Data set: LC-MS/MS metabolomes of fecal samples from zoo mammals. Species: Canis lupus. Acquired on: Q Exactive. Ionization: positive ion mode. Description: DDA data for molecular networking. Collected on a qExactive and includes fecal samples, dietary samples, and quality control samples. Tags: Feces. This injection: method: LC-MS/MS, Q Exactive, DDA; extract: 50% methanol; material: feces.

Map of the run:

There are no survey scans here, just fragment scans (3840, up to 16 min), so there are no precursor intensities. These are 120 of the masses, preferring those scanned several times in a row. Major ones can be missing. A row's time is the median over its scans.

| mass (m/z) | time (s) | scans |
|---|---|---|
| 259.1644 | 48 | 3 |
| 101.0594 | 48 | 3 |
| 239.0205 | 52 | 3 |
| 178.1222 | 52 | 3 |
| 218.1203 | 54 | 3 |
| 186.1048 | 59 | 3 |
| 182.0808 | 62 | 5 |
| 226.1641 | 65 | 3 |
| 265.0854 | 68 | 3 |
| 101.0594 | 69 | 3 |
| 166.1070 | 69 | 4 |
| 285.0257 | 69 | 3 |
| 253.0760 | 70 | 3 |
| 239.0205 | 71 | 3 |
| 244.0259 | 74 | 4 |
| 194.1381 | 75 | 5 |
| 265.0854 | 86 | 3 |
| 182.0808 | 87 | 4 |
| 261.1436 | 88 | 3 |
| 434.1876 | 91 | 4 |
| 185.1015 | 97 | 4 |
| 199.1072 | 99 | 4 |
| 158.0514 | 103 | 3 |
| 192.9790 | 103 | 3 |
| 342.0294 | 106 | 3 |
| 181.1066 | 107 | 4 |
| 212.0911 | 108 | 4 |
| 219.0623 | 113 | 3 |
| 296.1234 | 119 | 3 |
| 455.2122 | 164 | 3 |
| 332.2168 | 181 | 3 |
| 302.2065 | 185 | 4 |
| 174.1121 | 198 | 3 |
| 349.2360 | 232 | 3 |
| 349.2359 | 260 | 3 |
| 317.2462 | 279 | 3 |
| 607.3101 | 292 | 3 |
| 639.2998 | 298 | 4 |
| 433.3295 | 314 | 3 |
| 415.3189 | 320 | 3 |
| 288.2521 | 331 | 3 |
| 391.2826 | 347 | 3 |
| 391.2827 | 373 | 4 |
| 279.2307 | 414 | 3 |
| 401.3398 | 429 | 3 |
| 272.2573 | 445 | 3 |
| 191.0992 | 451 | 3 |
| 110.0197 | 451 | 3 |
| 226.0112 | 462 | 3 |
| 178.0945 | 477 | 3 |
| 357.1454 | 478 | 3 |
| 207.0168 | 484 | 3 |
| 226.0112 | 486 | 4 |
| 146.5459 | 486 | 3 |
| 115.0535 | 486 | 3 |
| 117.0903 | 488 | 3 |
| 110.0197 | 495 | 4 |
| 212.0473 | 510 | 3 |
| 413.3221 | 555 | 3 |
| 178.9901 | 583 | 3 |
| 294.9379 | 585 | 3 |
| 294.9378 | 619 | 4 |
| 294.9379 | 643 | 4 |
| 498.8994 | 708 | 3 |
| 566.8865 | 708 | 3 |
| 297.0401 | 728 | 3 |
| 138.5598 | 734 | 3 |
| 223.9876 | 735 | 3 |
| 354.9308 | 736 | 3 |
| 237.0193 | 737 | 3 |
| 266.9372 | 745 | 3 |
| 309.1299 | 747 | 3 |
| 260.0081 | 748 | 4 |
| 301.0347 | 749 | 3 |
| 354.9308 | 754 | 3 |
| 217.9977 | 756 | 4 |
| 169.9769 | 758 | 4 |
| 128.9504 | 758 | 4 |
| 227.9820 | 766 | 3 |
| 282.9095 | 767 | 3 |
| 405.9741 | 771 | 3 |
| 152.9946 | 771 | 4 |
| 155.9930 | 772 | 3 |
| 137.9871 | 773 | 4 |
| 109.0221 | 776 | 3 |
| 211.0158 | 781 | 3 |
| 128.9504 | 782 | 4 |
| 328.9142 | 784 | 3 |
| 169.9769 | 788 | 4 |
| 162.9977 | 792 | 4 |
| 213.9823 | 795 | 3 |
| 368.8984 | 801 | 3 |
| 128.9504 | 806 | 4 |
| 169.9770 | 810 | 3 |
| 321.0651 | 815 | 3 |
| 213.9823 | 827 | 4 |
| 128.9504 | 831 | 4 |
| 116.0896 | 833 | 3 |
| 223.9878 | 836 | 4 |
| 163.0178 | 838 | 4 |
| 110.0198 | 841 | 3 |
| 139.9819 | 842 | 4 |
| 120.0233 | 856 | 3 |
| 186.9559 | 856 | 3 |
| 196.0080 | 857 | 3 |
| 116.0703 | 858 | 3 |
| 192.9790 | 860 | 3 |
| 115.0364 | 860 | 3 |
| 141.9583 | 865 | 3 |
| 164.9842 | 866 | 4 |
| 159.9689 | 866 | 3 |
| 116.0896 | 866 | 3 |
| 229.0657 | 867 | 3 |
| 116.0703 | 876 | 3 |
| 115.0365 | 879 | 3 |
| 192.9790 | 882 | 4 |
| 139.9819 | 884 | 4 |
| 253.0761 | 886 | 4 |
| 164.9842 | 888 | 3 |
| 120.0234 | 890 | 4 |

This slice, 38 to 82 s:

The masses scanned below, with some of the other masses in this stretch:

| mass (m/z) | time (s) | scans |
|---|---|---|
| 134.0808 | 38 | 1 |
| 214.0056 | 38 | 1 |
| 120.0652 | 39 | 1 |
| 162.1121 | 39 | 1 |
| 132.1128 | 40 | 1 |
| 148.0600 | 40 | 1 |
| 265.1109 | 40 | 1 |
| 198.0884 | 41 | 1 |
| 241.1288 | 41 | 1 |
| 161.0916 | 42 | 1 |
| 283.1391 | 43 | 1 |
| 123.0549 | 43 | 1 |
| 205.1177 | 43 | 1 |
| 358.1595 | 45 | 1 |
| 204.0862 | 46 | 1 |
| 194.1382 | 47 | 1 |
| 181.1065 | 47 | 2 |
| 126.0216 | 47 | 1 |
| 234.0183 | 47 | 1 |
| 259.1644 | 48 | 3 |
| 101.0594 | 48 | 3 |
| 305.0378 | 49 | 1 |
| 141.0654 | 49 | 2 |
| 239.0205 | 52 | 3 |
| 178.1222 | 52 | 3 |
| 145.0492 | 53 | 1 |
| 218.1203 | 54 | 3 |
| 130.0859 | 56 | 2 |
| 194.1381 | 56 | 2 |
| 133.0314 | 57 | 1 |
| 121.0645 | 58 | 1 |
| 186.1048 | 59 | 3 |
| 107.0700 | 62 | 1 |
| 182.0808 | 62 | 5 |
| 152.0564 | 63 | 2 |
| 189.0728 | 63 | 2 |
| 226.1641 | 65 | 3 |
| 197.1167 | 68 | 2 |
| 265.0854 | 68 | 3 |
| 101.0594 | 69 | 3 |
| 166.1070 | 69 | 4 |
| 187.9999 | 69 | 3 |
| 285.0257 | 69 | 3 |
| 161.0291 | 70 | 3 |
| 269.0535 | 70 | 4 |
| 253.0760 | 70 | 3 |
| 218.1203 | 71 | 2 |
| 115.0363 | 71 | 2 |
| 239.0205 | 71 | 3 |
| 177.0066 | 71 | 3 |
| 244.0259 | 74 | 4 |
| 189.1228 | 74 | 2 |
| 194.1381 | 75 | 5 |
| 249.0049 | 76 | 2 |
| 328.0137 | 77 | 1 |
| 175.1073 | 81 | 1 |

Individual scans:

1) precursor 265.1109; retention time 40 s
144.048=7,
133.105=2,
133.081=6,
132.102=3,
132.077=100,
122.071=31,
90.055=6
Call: The ion is C12H17N4OS+. This scan alone may not settle the call. Much of the strong signal is not assigned to this ion.

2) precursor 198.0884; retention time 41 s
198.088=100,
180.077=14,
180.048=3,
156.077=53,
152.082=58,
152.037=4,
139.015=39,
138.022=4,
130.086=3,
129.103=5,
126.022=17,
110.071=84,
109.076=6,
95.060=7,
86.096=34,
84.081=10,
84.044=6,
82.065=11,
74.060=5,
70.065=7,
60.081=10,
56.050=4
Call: Ion formula probably C8H17KNO2+. Another ion of the same compound would help confirm this.

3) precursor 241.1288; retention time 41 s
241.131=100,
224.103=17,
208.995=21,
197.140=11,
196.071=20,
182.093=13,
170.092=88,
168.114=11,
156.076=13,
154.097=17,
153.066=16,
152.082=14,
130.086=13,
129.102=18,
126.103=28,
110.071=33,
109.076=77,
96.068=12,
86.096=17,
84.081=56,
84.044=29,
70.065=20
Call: The ion is C10H17N4O3+.
Peaks: 241.131: C10H17N4O3+ (precursor) | 224.103: C10H14N3O3+ | 197.140: C9H17N4O+ | 196.071: C8H10N3O3+ | 182.093: C8H12N3O2+ | 170.092: C7H12N3O2+ | 168.114: C8H14N3O+ | 156.076: C6H10N3O2+ | 154.097: C7H12N3O+ | 153.066: C7H9N2O2+ | 152.082: C7H10N3O+ | 130.086: C6H12NO2+ | 129.102: C6H13N2O+ | 126.103: C6H12N3+ | 110.071: C5H8N3+ | 109.076: C6H9N2+ | 86.096: C5H12N+ | 84.081: C5H10N+ | 84.044: C4H6NO+ | 70.065: C4H8N+

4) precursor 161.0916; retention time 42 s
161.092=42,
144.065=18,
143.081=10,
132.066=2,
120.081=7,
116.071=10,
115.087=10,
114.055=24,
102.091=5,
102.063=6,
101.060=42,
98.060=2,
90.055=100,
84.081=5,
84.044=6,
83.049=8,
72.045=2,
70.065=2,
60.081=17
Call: Ion C6H13N2O3+, likely [M+H]+ of C6H12N2O3; structure open. Class: Carboxylic acids and derivatives.
Peaks: 161.092: C6H13N2O3+ (precursor) | 144.065: C6H10NO3+ | 143.081: C6H11N2O2+ | 116.071: C5H10NO2+ | 115.087: C5H11N2O+ | 114.055: C5H8NO2+ | 102.091: C5H12NO+ | 101.060: C5H9O2+ | 90.055: C3H8NO2+ | 84.081: C5H10N+ | 84.044: C4H6NO+ | 83.049: C5H7O+ | 60.081: C3H10N+
Structure candidates for C6H12N2O3 [M+H]+, most likely first: alanyl-L-alanine, CC(N)C(=O)NC(C)C(=O)O, p=0.21 | beta-Ala-Ala, CC(NC(=O)CCN)C(=O)O, p=0.14 | not listed, p=0.65

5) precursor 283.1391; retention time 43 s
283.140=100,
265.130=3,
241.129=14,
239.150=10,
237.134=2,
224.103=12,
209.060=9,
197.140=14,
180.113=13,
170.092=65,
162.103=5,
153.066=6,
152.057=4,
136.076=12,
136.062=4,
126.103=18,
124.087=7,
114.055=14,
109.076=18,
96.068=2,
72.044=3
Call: Ion C12H19N4O4+, likely [M+H]+ of C12H18N4O4; structure open. Class: Peptidomimetics.
Peaks: 283.140: C12H19N4O4+ (precursor) | 265.130: C12H17N4O3+ | 241.129: C10H17N4O3+ | 239.150: C11H19N4O2+ | 224.103: C10H14N3O3+ | 197.140: C9H17N4O+ | 180.113: C9H14N3O+ | 170.092: C7H12N3O2+ | 162.103: C9H12N3+ | 153.066: C7H9N2O2+ | 136.076: C8H10NO+ | 126.103: C6H12N3+ | 124.087: C6H10N3+ | 114.055: C5H8NO2+ | 109.076: C6H9N2+ | 72.044: C3H6NO+
Structure candidates for C12H18N4O4 [M+H]+, most likely first: CC(=O)NCCC(=O)NC(Cc1cncn1C)C(=O)O (in silico), p=0.23 | not listed, p=0.77

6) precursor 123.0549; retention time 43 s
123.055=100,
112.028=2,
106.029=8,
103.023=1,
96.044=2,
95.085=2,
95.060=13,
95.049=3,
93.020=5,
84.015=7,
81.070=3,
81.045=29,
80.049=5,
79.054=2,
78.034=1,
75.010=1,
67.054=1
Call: The ion is C6H7N2O+.
Peaks: 123.055: C6H7N2O+ (precursor) | 106.029: C6H4NO+ | 96.044: C5H6NO+ | 95.060: C5H7N2+ | 93.020: C5H3NO+• | 81.045: C4H5N2+ | 80.049: C5H6N+ | 78.034: C5H4N+ | 67.054: C5H7+

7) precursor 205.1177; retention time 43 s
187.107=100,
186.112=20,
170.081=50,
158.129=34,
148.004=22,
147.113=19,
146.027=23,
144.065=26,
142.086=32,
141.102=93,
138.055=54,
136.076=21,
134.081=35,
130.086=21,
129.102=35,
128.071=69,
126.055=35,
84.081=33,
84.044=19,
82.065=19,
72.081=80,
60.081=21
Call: Ion C8H17N2O4+, likely [M+H]+ of C8H16N2O4; structure open. Class: Carboxylic acids and derivatives.
Peaks: 187.107: C8H15N2O3+ | 170.081: C8H12NO3+ | 147.113: C6H15N2O2+ | 144.065: C6H10NO3+ | 142.086: C7H12NO2+ | 141.102: C7H13N2O+ | 138.055: C7H8NO2+ | 134.081: C5H12NO3+ | 130.086: C6H12NO2+ | 129.102: C6H13N2O+ | 128.071: C6H10NO2+ | 126.055: C6H8NO2+ | 84.081: C5H10N+ | 84.044: C4H6NO+ | 82.065: C5H8N+ | 72.081: C4H10N+ | 60.081: C3H10N+

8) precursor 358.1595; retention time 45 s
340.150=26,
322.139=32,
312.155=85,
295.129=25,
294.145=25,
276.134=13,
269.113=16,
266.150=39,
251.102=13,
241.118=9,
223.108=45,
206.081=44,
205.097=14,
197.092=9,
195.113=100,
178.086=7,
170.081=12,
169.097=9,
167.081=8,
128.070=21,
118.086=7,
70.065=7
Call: The ion is C15H24N3O7+.
Peaks: 340.150: C15H22N3O6+ | 322.139: C15H20N3O5+ | 312.155: C14H22N3O5+ | 295.129: C14H19N2O5+ | 294.145: C14H20N3O4+ | 276.134: C14H18N3O3+ | 269.113: C12H17N2O5+ | 266.150: C13H20N3O3+ | 251.102: C12H15N2O4+ | 241.118: C11H17N2O4+ | 223.108: C11H15N2O3+ | 206.081: C11H12NO3+ | 205.097: C11H13N2O2+ | 197.092: C9H13N2O3+ | 195.113: C10H15N2O2+ | 178.086: C10H12NO2+ | 170.081: C8H12NO3+ | 169.097: C8H13N2O2+ | 167.081: C8H11N2O2+ | 128.070: C6H10NO2+ | 118.086: C5H12NO2+ | 70.065: C4H8N+

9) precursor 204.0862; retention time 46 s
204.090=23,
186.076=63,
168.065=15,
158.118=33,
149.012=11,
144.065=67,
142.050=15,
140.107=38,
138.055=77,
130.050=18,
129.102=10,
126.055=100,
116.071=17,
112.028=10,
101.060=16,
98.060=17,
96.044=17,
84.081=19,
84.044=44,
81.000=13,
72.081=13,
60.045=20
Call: Likely N-acetylglucosamine, CC(=O)NC1C(O)OC(CO)C(O)C1O or a close isomer (C8H15NO6, [M+H-H2O]+). Class: Organooxygen compounds.
Peaks: 186.076: C8H12NO4+ | 168.065: C8H10NO3+ | 144.065: C6H10NO3+ | 142.050: C6H8NO3+ | 138.055: C7H8NO2+ | 130.050: C5H8NO3+ | 126.055: C6H8NO2+ | 116.071: C5H10NO2+ | 101.060: C5H9O2+ | 98.060: C5H8NO+ | 96.044: C5H6NO+ | 84.081: C5H10N+ | 84.044: C4H6NO+ | 72.081: C4H10N+ | 60.045: C2H6NO+
Structure candidates for C8H15NO6 [M+H-H2O]+, most likely first: N-acetylglucosamine, CC(=O)NC1C(O)OC(CO)C(O)C1O, p=0.42 | N-Acetyl-D-Mannosamine, CC(=O)NC(C=O)C(O)C(O)C(O)CO, p=0.05 | CC(=O)NC1C(O)C(O)OC(CO)C1O, p=0.04 | not listed, p=0.49

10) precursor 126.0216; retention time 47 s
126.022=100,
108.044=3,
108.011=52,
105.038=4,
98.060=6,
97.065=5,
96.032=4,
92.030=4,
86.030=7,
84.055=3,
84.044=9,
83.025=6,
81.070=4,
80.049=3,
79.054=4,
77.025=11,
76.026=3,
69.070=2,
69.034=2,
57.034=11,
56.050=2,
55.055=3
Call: Tentatively Taurine, NCCS(=O)(=O)O (C2H7NO3S, [M+H]+).
Peaks: 126.022: C2H8NO3S+ (precursor) | 108.011: C2H6NO2S+
Structure candidates for C2H7NO3S [M+H]+, most likely first: Taurine, NCCS(=O)(=O)O, p=0.67 | not listed, p=0.33

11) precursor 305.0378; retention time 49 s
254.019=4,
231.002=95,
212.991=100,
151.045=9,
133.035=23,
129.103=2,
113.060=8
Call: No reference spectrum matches. Tentative formulas, best first: C12H14N2NaO2S2+ 0.18.

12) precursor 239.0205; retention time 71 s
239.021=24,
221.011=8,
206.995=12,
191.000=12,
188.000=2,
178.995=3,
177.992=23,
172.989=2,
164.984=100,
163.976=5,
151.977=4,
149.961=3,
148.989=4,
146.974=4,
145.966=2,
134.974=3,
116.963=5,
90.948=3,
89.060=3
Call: Reads as iron adduct ion (FeC6H15O6+).

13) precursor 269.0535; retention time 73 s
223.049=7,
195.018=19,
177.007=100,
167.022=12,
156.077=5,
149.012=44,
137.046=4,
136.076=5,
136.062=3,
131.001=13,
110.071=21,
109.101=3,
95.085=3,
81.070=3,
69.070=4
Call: Likely metal adduct ion.

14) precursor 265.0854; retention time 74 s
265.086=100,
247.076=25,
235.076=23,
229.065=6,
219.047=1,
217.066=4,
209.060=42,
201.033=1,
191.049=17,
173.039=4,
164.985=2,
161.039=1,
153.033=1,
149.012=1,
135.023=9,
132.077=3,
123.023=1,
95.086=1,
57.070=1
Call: Reads as calcium adduct ion (CaC12H16N3Na+). This scan alone may not settle the call.

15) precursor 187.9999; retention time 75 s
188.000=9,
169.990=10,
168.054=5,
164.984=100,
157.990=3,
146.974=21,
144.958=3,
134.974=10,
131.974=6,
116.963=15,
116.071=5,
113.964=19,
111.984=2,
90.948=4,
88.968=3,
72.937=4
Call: Likely inorganic or metal-containing ion.

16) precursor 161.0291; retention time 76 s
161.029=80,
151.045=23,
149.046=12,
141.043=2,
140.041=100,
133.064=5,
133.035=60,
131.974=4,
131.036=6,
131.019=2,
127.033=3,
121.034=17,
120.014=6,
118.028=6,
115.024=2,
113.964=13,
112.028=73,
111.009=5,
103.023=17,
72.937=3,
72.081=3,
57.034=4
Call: Reads as magnesium adduct ion (MgC5H8NO2Na+).

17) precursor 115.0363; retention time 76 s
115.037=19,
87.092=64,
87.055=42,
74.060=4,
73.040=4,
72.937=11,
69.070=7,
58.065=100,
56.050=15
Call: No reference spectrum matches. Formula: undetermined.

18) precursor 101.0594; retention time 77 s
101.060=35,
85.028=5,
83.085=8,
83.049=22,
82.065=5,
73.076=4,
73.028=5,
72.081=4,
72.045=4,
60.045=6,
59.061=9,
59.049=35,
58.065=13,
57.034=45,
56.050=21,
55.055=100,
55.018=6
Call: Ion C5H9O2+, likely [M+H]+ of C5H8O2; structure open.
Peaks: 101.060: C5H9O2+ (precursor) | 85.028: C4H5O2+ | 83.049: C5H7O+ | 73.028: C3H5O2+ | 59.049: C3H7O+ | 57.034: C3H5O+ | 55.055: C4H7+ | 55.018: C3H3O+
Structure candidates, most likely first: 3-Hydroxy-2-methyl-[S-(R,R)]-butanoic acid, CC(O)C(C)C(=O)O as [M+H-H2O]+, p=0.07 | 5-valerolactone, O=C1CCCCO1 as [M+H]+, p=0.05 | CCC(=O)C(C)=O as [M+H]+, p=0.04 | Coffee furanone, CC1OCCC1=O as [M+H]+, p=0.03 | not listed, p=0.81

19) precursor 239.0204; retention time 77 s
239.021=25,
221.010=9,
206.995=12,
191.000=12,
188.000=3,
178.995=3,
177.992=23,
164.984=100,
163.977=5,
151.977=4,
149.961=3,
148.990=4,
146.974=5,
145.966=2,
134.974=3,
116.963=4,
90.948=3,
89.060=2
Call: Reads as iron adduct ion (FeC6H15O6+).

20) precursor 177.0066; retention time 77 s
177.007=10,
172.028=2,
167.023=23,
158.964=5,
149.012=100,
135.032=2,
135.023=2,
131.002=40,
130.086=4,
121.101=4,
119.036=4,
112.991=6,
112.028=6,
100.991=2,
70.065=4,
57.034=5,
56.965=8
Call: Reads as calcium adduct ion (CaC4H9O5+).

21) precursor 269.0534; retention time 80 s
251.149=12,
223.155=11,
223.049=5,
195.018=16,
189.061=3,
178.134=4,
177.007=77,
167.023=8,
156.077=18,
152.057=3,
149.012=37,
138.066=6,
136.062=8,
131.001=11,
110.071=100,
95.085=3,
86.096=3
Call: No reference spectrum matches. Formula: undetermined. Fragments with one fitting formula: 138.066 C6H8N3O+, 136.062 C5H6N5+, 110.071 C5H8N3+. Often a marker: 110.071 (histidine immonium); isomers are possible.

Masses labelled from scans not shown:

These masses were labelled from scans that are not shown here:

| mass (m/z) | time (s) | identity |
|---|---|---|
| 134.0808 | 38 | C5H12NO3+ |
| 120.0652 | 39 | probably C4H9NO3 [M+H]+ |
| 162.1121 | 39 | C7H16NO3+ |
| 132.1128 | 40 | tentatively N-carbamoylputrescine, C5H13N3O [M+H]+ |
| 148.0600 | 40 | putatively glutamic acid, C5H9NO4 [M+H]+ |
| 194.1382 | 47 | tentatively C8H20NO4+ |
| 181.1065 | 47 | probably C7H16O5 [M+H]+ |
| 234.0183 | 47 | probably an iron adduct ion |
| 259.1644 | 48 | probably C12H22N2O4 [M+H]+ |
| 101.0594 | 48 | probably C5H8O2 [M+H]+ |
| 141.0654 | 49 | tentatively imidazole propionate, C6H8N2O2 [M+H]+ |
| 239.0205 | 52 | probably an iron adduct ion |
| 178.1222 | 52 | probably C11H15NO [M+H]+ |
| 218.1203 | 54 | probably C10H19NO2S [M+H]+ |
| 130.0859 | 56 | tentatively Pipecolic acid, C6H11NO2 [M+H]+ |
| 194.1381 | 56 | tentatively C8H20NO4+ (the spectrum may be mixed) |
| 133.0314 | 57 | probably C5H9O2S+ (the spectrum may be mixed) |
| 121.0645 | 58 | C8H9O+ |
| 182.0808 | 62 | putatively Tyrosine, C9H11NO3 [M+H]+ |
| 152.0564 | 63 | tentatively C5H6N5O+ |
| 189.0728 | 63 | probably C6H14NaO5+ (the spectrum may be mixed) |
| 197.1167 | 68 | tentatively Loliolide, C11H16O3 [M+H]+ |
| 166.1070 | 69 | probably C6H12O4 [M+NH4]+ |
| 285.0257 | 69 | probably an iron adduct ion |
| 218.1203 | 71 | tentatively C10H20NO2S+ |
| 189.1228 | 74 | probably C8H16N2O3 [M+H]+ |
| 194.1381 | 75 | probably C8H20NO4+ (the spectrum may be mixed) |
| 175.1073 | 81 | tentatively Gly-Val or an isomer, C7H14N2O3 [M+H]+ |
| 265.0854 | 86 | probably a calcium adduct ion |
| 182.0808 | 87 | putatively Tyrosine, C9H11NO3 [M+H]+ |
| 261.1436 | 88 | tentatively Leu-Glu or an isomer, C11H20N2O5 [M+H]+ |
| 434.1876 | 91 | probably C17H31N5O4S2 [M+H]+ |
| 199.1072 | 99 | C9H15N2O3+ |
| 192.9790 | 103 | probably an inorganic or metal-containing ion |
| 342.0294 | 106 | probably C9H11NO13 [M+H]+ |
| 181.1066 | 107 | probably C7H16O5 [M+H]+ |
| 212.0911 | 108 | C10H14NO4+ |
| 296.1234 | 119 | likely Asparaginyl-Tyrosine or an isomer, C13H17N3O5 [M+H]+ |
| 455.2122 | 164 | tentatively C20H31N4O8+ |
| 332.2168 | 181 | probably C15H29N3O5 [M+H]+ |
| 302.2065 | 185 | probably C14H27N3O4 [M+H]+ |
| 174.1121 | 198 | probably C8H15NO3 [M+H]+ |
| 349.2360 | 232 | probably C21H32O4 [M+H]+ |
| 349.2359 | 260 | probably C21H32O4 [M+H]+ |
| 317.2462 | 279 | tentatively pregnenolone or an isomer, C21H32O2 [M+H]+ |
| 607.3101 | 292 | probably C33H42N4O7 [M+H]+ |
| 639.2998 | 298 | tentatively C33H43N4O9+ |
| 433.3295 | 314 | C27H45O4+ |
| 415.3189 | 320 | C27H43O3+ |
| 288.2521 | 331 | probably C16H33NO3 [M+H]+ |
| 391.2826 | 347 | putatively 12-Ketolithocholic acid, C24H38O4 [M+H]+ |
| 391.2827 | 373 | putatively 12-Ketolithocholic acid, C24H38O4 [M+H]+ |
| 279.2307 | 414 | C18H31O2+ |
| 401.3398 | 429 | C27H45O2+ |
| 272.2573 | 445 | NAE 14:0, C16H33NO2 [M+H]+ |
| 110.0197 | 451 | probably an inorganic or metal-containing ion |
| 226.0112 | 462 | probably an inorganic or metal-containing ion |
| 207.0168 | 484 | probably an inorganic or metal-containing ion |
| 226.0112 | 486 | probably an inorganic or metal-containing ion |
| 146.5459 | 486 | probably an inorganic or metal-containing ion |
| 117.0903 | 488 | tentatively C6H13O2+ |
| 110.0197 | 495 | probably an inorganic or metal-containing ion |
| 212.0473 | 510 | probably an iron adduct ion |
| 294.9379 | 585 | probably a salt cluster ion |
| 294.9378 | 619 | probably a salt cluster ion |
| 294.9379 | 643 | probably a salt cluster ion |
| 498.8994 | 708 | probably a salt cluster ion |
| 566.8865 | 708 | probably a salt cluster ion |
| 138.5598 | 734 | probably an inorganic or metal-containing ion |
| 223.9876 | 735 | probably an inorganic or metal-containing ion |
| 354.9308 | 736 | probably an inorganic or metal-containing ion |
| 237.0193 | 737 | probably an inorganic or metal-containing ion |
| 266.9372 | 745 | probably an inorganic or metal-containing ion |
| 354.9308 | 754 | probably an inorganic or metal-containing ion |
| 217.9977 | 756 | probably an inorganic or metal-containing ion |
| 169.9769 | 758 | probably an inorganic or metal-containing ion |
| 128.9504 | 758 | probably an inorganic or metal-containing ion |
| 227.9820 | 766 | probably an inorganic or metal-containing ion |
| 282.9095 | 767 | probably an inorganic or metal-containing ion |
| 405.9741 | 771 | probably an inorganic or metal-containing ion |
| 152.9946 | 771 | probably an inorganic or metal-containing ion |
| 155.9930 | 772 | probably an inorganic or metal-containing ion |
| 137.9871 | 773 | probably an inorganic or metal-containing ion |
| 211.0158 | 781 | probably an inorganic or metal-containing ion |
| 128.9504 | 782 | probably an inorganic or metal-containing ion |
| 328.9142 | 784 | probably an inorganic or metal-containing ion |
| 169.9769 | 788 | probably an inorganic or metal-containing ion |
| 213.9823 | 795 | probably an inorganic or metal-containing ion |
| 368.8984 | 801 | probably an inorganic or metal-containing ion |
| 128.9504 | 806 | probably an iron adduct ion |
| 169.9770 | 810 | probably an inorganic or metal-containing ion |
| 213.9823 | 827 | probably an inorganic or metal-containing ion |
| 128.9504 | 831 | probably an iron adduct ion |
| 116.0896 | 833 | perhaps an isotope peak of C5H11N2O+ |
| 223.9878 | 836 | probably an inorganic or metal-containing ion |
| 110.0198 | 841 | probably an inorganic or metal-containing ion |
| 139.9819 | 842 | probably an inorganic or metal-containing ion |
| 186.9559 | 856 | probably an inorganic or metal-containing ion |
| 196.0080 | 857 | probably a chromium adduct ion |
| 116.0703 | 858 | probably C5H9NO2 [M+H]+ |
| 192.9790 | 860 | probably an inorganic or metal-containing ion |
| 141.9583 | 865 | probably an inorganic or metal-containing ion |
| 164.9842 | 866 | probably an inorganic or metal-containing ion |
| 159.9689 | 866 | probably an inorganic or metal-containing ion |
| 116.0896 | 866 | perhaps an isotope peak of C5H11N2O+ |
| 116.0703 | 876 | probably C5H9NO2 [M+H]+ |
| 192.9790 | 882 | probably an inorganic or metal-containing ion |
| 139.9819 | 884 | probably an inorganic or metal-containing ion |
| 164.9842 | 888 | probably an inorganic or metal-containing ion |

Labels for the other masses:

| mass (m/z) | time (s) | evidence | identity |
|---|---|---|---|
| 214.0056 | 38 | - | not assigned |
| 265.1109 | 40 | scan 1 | probably C12H17N4OS+ (the spectrum may be mixed) |
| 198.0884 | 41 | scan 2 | tentatively C8H17KNO2+ |
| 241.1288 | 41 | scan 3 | C10H17N4O3+ |
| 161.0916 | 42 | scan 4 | probably C6H12N2O3 [M+H]+ |
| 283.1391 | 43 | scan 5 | probably C12H18N4O4 [M+H]+ |
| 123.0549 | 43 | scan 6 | C6H7N2O+ |
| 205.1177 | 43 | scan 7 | probably C8H16N2O4 [M+H]+ |
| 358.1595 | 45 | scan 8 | C15H24N3O7+ |
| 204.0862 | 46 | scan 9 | likely N-acetylglucosamine or an isomer, C8H15NO6 [M+H-H2O]+ |
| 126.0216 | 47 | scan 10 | tentatively Taurine, C2H7NO3S [M+H]+ |
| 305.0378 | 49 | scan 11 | not assigned |
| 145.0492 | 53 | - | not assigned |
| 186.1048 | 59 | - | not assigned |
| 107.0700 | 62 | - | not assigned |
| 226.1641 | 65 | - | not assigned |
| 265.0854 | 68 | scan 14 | probably a calcium adduct ion |
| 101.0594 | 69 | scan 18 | probably C5H8O2 [M+H]+ |
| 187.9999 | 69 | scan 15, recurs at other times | probably an inorganic or metal-containing ion (perhaps background, or a peak's tail) |
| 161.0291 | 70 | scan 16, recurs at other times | probably a magnesium adduct ion (perhaps background, or a peak's tail) |
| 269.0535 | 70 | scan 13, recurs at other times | probably a metal adduct ion (perhaps background, or a peak's tail) |
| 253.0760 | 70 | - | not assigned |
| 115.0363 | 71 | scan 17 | not assigned |
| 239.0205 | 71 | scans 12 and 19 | probably an iron adduct ion |
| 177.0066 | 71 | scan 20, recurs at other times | probably a calcium adduct ion (perhaps background, or a peak's tail) |
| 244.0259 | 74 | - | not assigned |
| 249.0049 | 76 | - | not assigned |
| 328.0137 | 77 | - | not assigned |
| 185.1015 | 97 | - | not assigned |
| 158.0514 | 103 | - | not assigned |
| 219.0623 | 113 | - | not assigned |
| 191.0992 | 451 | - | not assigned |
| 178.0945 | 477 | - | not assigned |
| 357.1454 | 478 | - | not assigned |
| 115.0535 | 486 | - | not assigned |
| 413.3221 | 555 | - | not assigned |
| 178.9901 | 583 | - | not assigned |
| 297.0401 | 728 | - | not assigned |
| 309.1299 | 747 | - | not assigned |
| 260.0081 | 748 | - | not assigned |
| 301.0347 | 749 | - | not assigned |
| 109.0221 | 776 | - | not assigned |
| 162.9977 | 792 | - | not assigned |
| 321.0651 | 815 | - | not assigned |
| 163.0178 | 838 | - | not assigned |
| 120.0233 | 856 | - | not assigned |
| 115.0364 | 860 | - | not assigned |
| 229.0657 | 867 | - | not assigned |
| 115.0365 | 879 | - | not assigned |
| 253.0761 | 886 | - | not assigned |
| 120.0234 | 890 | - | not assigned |